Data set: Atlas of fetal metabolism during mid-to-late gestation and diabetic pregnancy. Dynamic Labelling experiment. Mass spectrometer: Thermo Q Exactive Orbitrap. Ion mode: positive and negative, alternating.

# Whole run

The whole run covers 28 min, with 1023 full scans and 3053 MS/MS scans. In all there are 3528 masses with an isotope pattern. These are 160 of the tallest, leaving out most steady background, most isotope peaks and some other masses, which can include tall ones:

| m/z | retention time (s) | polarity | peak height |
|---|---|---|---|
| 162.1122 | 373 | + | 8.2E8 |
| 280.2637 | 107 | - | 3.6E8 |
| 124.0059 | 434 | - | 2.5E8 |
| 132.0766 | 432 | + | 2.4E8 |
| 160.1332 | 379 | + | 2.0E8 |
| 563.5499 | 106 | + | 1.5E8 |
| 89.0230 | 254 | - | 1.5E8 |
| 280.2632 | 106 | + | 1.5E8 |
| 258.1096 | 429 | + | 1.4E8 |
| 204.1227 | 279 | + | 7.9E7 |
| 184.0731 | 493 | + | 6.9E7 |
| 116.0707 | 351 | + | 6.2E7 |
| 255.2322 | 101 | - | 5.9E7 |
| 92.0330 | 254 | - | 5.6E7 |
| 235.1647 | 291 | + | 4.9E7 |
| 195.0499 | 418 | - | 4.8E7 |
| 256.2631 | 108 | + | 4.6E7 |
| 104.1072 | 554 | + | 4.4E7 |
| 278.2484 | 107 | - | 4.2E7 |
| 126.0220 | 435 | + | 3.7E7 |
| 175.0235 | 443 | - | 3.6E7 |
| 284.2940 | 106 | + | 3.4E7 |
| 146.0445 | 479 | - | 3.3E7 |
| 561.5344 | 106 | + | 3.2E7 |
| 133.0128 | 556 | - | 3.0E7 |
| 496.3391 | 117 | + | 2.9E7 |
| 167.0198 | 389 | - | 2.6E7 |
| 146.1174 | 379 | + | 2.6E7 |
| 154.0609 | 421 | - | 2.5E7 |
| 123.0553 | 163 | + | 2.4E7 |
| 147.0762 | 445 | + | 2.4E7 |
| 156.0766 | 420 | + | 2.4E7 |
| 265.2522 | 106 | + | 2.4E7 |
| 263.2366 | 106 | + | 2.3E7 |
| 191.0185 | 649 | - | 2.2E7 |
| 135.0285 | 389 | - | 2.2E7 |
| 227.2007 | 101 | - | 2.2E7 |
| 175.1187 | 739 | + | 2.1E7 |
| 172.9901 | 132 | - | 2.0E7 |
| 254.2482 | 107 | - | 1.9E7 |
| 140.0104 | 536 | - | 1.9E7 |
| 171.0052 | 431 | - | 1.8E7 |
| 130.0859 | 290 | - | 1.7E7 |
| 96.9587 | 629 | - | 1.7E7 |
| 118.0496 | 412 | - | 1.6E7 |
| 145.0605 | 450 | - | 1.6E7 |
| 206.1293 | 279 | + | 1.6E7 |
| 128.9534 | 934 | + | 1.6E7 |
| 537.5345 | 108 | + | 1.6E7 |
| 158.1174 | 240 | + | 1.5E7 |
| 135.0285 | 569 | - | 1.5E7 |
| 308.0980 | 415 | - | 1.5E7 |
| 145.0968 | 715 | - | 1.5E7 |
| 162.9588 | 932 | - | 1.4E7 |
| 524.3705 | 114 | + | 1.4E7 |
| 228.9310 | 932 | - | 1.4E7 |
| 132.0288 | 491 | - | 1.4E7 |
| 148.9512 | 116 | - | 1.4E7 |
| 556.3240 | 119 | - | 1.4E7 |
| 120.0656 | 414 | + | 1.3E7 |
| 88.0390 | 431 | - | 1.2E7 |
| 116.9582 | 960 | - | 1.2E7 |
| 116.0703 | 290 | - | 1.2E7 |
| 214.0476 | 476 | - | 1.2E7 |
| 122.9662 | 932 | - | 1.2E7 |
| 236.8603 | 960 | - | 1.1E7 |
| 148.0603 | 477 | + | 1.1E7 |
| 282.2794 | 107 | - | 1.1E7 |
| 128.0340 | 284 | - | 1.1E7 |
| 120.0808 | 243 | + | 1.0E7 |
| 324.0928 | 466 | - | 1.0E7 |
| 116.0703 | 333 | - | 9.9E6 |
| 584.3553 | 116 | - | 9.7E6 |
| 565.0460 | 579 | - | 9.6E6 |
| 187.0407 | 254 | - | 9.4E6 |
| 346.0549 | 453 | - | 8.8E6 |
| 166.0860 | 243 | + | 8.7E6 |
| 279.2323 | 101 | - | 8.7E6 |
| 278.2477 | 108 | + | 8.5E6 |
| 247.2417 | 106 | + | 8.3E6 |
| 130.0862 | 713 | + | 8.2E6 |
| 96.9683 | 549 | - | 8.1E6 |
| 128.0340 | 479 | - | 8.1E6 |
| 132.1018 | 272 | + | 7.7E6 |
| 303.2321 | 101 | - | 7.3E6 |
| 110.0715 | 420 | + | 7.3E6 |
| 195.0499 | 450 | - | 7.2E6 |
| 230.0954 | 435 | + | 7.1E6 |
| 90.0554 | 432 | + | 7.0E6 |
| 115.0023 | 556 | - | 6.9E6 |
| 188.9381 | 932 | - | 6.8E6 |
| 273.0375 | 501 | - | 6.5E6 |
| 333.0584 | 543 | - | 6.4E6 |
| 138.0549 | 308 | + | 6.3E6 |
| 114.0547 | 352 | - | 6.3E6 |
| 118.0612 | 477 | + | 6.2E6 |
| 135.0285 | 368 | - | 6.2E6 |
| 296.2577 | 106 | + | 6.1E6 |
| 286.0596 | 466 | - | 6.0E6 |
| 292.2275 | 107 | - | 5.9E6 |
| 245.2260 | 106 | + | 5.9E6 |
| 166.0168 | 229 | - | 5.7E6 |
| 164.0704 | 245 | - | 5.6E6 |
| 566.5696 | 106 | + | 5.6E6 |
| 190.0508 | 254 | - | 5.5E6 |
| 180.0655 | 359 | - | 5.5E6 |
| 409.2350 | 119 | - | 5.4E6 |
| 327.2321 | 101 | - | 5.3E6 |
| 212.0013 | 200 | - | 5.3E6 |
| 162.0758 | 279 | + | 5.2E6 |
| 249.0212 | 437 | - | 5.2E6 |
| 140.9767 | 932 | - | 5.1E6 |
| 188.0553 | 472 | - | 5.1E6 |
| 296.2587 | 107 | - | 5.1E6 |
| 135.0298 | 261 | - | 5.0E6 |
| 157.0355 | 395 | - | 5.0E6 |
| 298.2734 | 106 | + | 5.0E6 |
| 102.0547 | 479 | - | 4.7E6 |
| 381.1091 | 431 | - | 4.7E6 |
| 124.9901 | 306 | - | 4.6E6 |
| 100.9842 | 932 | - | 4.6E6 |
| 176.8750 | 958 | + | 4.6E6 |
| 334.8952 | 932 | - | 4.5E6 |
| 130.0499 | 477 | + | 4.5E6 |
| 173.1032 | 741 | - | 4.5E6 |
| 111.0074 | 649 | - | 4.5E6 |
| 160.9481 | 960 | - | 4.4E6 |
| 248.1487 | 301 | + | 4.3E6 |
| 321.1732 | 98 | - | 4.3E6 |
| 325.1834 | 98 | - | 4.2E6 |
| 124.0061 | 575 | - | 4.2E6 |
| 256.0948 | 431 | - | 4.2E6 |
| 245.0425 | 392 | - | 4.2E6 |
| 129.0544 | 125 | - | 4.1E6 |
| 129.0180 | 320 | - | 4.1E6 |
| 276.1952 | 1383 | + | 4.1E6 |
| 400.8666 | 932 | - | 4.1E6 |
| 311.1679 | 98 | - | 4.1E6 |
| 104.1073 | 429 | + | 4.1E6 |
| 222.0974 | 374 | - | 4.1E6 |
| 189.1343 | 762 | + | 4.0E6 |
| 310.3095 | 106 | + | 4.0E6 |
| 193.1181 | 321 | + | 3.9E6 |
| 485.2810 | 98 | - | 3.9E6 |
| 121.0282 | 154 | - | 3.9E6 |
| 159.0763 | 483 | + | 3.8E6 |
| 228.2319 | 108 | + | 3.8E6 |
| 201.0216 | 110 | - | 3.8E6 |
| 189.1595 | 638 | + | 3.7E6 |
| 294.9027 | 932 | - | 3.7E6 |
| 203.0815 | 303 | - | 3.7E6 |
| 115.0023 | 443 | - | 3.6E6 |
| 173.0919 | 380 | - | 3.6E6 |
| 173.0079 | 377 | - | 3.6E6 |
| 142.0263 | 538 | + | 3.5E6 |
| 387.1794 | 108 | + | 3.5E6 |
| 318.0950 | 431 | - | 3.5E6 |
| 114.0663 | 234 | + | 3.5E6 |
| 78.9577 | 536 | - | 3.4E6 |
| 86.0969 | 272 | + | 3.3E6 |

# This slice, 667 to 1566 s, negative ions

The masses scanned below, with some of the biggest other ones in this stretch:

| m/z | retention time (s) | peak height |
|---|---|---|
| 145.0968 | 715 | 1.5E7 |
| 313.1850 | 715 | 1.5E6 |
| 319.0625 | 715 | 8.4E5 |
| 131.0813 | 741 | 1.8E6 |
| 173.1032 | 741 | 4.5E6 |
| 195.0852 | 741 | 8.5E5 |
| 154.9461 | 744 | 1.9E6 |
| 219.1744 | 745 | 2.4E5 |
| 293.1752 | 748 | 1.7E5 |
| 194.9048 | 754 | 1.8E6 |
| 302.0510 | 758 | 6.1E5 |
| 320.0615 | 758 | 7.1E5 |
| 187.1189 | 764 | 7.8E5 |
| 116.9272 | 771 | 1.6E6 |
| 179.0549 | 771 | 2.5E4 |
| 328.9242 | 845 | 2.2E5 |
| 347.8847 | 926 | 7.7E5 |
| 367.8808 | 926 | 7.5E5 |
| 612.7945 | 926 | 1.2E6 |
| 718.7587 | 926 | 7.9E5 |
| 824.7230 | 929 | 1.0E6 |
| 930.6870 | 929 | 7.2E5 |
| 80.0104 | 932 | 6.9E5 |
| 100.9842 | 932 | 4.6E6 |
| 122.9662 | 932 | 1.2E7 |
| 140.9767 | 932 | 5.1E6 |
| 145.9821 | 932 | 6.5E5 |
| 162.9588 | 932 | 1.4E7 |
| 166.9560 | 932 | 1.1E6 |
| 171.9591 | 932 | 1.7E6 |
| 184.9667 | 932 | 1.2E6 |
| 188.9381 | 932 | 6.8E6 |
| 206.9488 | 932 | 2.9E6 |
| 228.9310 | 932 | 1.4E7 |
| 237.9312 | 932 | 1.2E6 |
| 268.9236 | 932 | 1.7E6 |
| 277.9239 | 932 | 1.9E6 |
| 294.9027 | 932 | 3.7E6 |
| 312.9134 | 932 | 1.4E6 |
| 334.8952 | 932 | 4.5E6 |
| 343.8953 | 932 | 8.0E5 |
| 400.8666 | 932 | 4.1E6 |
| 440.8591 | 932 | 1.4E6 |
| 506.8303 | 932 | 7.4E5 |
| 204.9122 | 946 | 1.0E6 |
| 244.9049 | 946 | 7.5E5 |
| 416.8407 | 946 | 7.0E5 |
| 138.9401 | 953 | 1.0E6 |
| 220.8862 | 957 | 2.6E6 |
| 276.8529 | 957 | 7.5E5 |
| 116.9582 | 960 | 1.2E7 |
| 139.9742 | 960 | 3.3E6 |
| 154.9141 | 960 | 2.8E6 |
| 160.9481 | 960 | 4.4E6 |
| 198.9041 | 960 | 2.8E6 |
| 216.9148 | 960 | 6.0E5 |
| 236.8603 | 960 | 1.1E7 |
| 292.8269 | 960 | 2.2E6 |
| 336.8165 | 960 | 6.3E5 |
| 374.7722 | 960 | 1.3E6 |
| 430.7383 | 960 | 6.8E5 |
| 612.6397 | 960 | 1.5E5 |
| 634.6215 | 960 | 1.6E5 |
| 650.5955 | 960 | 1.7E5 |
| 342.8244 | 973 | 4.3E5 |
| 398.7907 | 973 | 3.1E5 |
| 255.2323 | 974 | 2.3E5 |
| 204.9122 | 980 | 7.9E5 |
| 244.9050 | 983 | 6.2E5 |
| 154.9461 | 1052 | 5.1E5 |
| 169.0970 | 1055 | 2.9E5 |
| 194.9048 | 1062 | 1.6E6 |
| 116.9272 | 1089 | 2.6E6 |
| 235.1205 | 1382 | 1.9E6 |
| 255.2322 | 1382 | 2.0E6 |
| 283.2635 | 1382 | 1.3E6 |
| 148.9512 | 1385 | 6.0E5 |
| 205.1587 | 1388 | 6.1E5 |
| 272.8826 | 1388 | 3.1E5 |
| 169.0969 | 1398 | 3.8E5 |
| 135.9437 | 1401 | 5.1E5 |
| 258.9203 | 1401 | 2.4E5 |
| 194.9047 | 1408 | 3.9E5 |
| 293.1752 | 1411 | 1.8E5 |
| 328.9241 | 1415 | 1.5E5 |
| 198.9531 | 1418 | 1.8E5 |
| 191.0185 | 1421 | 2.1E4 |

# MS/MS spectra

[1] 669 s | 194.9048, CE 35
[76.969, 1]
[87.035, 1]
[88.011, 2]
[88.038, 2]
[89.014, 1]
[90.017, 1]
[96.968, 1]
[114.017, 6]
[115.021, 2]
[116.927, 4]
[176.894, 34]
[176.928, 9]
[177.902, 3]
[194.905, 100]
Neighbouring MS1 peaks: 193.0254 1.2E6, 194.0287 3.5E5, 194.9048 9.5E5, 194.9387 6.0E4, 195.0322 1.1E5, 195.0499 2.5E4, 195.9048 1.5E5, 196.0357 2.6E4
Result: Reads as inorganic or metal-containing ion.

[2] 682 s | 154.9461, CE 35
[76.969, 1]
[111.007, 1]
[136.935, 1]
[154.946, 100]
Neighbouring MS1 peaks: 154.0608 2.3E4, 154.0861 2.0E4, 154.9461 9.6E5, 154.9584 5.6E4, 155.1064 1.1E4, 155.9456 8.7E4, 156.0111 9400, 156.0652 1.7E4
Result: Reads as inorganic or metal-containing ion. This scan alone may not settle the call.

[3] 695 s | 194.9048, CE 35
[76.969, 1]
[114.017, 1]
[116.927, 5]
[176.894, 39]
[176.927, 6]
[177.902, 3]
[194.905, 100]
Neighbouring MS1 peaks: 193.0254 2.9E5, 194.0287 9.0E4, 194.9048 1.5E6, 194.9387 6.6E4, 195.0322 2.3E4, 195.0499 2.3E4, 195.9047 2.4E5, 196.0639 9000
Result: Reads as inorganic or metal-containing ion.

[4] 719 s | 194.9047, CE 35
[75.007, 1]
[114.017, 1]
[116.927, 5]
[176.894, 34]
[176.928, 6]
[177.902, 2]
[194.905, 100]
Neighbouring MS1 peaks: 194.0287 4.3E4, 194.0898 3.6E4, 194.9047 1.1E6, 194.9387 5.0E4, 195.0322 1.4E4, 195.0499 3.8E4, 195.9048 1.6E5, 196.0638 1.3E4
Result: Reads as inorganic or metal-containing ion.

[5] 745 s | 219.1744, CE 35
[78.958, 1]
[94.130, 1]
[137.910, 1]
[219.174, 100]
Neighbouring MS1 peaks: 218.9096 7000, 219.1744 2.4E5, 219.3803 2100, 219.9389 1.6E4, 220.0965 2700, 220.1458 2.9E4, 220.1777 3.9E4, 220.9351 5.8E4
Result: Best ion formula, uncertain: C15H23O-.

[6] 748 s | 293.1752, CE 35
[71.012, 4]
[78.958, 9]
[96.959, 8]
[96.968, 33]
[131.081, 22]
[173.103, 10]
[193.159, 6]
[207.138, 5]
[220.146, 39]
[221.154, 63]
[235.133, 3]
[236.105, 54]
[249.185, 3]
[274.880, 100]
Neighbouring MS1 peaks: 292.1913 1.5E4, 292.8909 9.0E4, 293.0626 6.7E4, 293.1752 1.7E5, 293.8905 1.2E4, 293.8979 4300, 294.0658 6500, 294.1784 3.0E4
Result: Ion C17H25O4-, likely [M-H]- of C17H26O4; structure open. The spectrum may be mixed.
Peak assignments: 220.146 C14H20O2-• | 221.154 C14H21O2- | 236.105 C13H16O4-•

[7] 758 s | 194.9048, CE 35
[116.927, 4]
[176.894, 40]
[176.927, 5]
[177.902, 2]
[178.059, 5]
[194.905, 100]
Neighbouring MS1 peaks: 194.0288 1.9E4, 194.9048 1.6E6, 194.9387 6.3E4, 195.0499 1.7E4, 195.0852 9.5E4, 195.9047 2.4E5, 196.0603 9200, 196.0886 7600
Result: Reads as inorganic or metal-containing ion.

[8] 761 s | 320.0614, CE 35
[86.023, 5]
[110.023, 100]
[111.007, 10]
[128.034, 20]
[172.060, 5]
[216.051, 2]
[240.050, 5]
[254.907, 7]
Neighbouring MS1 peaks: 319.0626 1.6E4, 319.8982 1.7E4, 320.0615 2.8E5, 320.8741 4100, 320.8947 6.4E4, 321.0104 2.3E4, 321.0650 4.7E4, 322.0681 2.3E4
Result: Best ion formula, uncertain: C11H14NO10-. Another ion of the same compound would help confirm this.

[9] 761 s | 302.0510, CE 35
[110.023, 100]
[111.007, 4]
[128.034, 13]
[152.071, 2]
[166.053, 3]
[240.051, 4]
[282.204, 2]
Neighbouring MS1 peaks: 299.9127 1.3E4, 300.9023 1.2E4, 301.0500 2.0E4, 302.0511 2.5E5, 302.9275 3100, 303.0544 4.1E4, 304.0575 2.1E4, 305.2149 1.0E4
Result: The ion is C11H12NO9-. Another ion of the same compound would help confirm this.

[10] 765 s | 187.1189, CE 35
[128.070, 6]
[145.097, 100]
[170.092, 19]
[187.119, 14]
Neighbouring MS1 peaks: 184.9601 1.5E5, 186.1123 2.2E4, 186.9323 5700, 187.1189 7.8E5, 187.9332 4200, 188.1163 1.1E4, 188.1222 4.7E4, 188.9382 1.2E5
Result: Ion C7H15N4O2-, likely [M-H]- of C7H16N4O2; structure open.

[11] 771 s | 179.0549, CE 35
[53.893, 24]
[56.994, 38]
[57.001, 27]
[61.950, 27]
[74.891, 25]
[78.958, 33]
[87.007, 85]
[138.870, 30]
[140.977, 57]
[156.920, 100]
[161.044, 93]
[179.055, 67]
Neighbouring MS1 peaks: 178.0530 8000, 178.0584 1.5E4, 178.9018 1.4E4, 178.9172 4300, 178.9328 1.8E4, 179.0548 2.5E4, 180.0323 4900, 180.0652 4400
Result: Best ion formula, uncertain: C6H11O6-. This scan alone may not settle the call. Some main peaks are unassigned, so the spectrum may be mixed. The spectrum may be mixed.

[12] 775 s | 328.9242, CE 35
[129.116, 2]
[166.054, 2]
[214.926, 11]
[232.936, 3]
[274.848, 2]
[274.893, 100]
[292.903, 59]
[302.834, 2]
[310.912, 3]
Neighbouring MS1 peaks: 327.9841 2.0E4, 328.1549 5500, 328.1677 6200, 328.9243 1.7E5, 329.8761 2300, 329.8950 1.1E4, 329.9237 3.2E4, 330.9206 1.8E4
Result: Reads as inorganic or metal-containing ion.

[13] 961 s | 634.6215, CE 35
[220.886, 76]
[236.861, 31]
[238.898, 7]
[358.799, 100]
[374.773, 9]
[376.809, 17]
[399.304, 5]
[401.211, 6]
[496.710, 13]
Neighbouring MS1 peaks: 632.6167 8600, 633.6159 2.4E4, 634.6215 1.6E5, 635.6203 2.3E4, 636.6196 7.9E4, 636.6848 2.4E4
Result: Reads as inorganic or metal-containing ion.

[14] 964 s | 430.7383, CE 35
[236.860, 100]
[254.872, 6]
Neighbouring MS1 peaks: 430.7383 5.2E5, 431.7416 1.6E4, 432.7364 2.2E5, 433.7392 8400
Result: Reads as inorganic or metal-containing ion.

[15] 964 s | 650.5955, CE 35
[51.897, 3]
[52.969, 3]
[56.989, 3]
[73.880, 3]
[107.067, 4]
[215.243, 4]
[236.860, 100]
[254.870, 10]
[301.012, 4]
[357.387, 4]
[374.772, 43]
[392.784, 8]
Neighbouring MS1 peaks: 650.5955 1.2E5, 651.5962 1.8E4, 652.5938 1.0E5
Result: Reads as inorganic or metal-containing ion.

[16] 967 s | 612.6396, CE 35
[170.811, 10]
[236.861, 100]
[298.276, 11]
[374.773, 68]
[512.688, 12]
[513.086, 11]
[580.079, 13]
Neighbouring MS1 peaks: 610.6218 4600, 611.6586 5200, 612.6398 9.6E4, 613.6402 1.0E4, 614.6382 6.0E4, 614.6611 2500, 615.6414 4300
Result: Reads as inorganic or metal-containing ion.

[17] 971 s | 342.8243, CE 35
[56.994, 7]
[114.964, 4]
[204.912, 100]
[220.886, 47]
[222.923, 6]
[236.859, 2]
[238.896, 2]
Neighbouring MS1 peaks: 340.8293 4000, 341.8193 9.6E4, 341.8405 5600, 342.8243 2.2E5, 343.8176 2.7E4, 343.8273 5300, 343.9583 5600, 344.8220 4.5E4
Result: Reads as inorganic or metal-containing ion.

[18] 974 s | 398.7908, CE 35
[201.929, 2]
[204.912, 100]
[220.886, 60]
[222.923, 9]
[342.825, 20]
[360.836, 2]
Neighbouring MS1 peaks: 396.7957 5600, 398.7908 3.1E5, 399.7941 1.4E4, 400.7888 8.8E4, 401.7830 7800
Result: Reads as inorganic or metal-containing ion.

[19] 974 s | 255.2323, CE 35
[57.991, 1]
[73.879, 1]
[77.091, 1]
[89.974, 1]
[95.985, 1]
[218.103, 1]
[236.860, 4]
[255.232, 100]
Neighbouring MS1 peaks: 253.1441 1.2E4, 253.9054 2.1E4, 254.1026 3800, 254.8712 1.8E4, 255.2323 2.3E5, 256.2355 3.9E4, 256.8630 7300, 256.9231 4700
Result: Best ion formula, uncertain: C16H31O2-.

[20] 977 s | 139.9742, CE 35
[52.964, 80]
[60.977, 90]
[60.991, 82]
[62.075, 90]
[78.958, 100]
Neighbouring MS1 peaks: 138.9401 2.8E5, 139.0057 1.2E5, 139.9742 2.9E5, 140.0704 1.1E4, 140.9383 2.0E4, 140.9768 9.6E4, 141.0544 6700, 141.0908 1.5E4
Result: Reads as inorganic or metal-containing ion.

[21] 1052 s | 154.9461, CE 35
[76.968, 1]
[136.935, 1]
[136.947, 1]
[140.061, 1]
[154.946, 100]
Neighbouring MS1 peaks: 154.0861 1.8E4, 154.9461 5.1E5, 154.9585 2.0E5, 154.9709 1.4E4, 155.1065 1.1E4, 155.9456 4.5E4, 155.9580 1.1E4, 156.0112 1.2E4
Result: Reads as inorganic or metal-containing ion.

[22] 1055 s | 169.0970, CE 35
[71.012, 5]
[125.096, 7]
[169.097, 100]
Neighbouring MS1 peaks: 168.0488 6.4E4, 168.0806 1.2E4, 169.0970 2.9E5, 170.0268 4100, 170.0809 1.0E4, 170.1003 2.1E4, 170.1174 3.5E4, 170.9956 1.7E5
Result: Best ion formula, uncertain: C8H13N2O2-. This scan alone may not settle the call.

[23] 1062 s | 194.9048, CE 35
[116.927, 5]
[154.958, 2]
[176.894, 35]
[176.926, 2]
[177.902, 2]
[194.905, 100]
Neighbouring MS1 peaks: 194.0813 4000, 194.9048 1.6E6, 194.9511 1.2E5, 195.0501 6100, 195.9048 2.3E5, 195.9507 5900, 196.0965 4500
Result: Reads as inorganic or metal-containing ion.

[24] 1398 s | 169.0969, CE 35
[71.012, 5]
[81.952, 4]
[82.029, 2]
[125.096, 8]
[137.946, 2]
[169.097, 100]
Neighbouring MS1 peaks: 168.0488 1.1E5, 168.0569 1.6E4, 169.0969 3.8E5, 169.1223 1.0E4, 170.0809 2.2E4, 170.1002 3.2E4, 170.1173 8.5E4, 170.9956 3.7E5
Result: Best ion formula, uncertain: C8H13N2O2-. The call may need more than this one scan.

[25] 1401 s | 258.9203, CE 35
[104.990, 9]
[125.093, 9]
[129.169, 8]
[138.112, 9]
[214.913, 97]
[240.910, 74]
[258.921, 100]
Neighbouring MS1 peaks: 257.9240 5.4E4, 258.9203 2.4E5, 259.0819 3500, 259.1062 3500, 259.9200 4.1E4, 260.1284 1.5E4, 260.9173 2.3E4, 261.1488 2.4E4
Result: Reads as inorganic or metal-containing ion.

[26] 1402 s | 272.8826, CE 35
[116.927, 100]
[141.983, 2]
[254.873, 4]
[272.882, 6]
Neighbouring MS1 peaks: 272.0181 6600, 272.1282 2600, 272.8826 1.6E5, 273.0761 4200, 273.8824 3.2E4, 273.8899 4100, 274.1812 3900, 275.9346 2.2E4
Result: Reads as inorganic or metal-containing ion.

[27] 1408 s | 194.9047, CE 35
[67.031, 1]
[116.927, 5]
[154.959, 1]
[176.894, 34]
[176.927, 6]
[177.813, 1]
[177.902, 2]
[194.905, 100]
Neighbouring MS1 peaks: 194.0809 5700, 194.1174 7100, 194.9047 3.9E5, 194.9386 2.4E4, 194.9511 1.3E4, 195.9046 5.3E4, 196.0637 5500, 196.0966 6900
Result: Reads as inorganic or metal-containing ion.

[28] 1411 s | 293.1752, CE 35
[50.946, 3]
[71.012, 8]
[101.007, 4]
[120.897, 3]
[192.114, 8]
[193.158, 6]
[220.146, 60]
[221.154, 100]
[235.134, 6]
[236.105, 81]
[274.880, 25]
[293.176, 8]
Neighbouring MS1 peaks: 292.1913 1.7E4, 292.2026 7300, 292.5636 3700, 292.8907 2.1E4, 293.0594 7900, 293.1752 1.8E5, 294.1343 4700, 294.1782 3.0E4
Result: Best ion formula, uncertain: C17H25O4-. The call may need more than this one scan.

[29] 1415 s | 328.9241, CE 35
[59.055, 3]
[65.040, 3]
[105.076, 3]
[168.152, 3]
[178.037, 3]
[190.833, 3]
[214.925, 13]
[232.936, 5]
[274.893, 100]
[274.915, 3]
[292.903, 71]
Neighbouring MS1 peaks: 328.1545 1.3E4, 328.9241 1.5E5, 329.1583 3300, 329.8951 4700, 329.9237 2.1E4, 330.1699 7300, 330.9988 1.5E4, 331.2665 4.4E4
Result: Reads as inorganic or metal-containing ion.

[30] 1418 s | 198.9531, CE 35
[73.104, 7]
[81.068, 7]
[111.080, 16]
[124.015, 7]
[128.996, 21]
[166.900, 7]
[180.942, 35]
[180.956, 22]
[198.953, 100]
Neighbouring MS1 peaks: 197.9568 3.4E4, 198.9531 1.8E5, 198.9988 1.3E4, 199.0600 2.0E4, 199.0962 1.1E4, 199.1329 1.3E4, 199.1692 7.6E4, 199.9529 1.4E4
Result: Reads as inorganic or metal-containing ion.

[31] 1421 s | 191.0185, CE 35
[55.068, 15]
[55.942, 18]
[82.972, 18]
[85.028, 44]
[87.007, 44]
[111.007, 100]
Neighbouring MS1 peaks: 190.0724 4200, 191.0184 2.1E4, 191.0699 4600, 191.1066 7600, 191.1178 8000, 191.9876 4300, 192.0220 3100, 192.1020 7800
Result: The ion is C6H7O7-. This scan alone may not settle the call. The spectrum may be mixed.

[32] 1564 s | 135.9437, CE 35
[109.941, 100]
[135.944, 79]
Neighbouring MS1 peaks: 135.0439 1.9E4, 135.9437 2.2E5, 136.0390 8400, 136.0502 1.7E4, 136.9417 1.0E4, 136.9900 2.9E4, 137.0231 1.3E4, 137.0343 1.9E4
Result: Reads as inorganic or metal-containing ion.

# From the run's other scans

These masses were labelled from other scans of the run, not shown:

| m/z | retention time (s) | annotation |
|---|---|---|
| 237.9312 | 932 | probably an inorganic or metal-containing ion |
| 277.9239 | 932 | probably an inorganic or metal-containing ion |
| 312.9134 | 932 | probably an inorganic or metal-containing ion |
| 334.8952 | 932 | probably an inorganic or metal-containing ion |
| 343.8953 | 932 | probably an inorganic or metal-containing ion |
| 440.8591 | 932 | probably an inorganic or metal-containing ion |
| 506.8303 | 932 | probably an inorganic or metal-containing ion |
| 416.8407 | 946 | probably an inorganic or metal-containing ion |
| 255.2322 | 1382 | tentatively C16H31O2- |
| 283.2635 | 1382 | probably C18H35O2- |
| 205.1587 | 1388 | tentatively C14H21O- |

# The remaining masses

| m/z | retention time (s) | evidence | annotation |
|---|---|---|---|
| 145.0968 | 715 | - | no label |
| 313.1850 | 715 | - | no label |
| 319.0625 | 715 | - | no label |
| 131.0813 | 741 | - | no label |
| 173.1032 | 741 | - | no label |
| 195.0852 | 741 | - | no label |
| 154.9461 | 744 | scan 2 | probably an inorganic or metal-containing ion |
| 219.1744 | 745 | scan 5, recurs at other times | tentatively C15H23O- (perhaps background, or a peak's tail) |
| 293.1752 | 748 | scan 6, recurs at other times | probably C17H26O4 [M-H]- (the spectrum may be mixed) (perhaps background, or a peak's tail) |
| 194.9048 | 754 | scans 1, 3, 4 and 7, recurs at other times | probably an inorganic or metal-containing ion (perhaps background, or a peak's tail) |
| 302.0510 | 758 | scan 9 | probably C11H12NO9- |
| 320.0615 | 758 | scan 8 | tentatively C11H14NO10- |
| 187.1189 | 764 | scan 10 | probably C7H16N4O2 [M-H]- |
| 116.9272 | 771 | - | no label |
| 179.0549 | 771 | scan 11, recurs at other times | tentatively C6H11O6- (the spectrum may be mixed) (perhaps background, or a peak's tail) |
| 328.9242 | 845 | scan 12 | probably an inorganic or metal-containing ion |
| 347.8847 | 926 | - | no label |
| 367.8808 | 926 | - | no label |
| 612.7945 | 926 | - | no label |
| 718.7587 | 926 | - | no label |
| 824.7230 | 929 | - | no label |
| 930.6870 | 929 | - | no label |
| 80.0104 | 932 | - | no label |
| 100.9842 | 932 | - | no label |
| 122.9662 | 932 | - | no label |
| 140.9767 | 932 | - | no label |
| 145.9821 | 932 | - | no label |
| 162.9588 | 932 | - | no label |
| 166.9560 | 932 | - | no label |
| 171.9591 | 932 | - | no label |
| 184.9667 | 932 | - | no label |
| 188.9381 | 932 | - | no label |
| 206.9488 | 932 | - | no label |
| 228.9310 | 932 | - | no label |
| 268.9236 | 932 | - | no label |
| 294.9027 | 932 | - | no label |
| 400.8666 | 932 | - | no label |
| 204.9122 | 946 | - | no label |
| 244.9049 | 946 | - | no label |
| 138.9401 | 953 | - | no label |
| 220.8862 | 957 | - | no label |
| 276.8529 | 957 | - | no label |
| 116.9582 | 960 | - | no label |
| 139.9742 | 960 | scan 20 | probably an inorganic or metal-containing ion |
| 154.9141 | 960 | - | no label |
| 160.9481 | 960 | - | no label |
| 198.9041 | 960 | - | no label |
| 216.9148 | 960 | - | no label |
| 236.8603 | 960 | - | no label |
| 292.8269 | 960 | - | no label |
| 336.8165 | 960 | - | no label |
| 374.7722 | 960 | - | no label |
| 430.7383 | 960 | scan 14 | probably an inorganic or metal-containing ion |
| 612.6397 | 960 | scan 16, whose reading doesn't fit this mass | no label |
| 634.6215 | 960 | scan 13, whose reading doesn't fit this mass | no label |
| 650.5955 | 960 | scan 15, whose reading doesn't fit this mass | no label |
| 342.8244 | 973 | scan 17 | probably an inorganic or metal-containing ion |
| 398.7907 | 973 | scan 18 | probably an inorganic or metal-containing ion |
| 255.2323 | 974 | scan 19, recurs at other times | tentatively C16H31O2- (perhaps background, or a peak's tail) |
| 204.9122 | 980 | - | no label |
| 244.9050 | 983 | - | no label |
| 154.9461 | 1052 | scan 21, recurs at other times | probably an inorganic or metal-containing ion (perhaps background, or a peak's tail) |
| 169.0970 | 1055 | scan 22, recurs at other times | tentatively C8H13N2O2- (perhaps background, or a peak's tail) |
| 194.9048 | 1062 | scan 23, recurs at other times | probably an inorganic or metal-containing ion (perhaps background, or a peak's tail) |
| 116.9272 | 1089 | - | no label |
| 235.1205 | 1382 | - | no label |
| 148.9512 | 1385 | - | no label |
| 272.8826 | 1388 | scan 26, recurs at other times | probably an inorganic or metal-containing ion (perhaps background, or a peak's tail) |
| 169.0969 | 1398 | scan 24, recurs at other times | tentatively C8H13N2O2- (perhaps background, or a peak's tail) |
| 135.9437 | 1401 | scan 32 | probably an inorganic or metal-containing ion |
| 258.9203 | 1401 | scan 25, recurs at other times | probably an inorganic or metal-containing ion (perhaps background, or a peak's tail) |
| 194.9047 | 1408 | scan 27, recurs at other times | probably an inorganic or metal-containing ion (perhaps background, or a peak's tail) |
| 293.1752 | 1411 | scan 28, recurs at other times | tentatively C17H25O4- (perhaps background, or a peak's tail) |
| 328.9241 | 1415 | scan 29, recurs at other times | probably an inorganic or metal-containing ion (perhaps background, or a peak's tail) |
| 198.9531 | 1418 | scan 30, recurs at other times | probably an inorganic or metal-containing ion (perhaps background, or a peak's tail) |
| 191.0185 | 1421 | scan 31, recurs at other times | probably C6H7O7- (the spectrum may be mixed) (perhaps background, or a peak's tail) |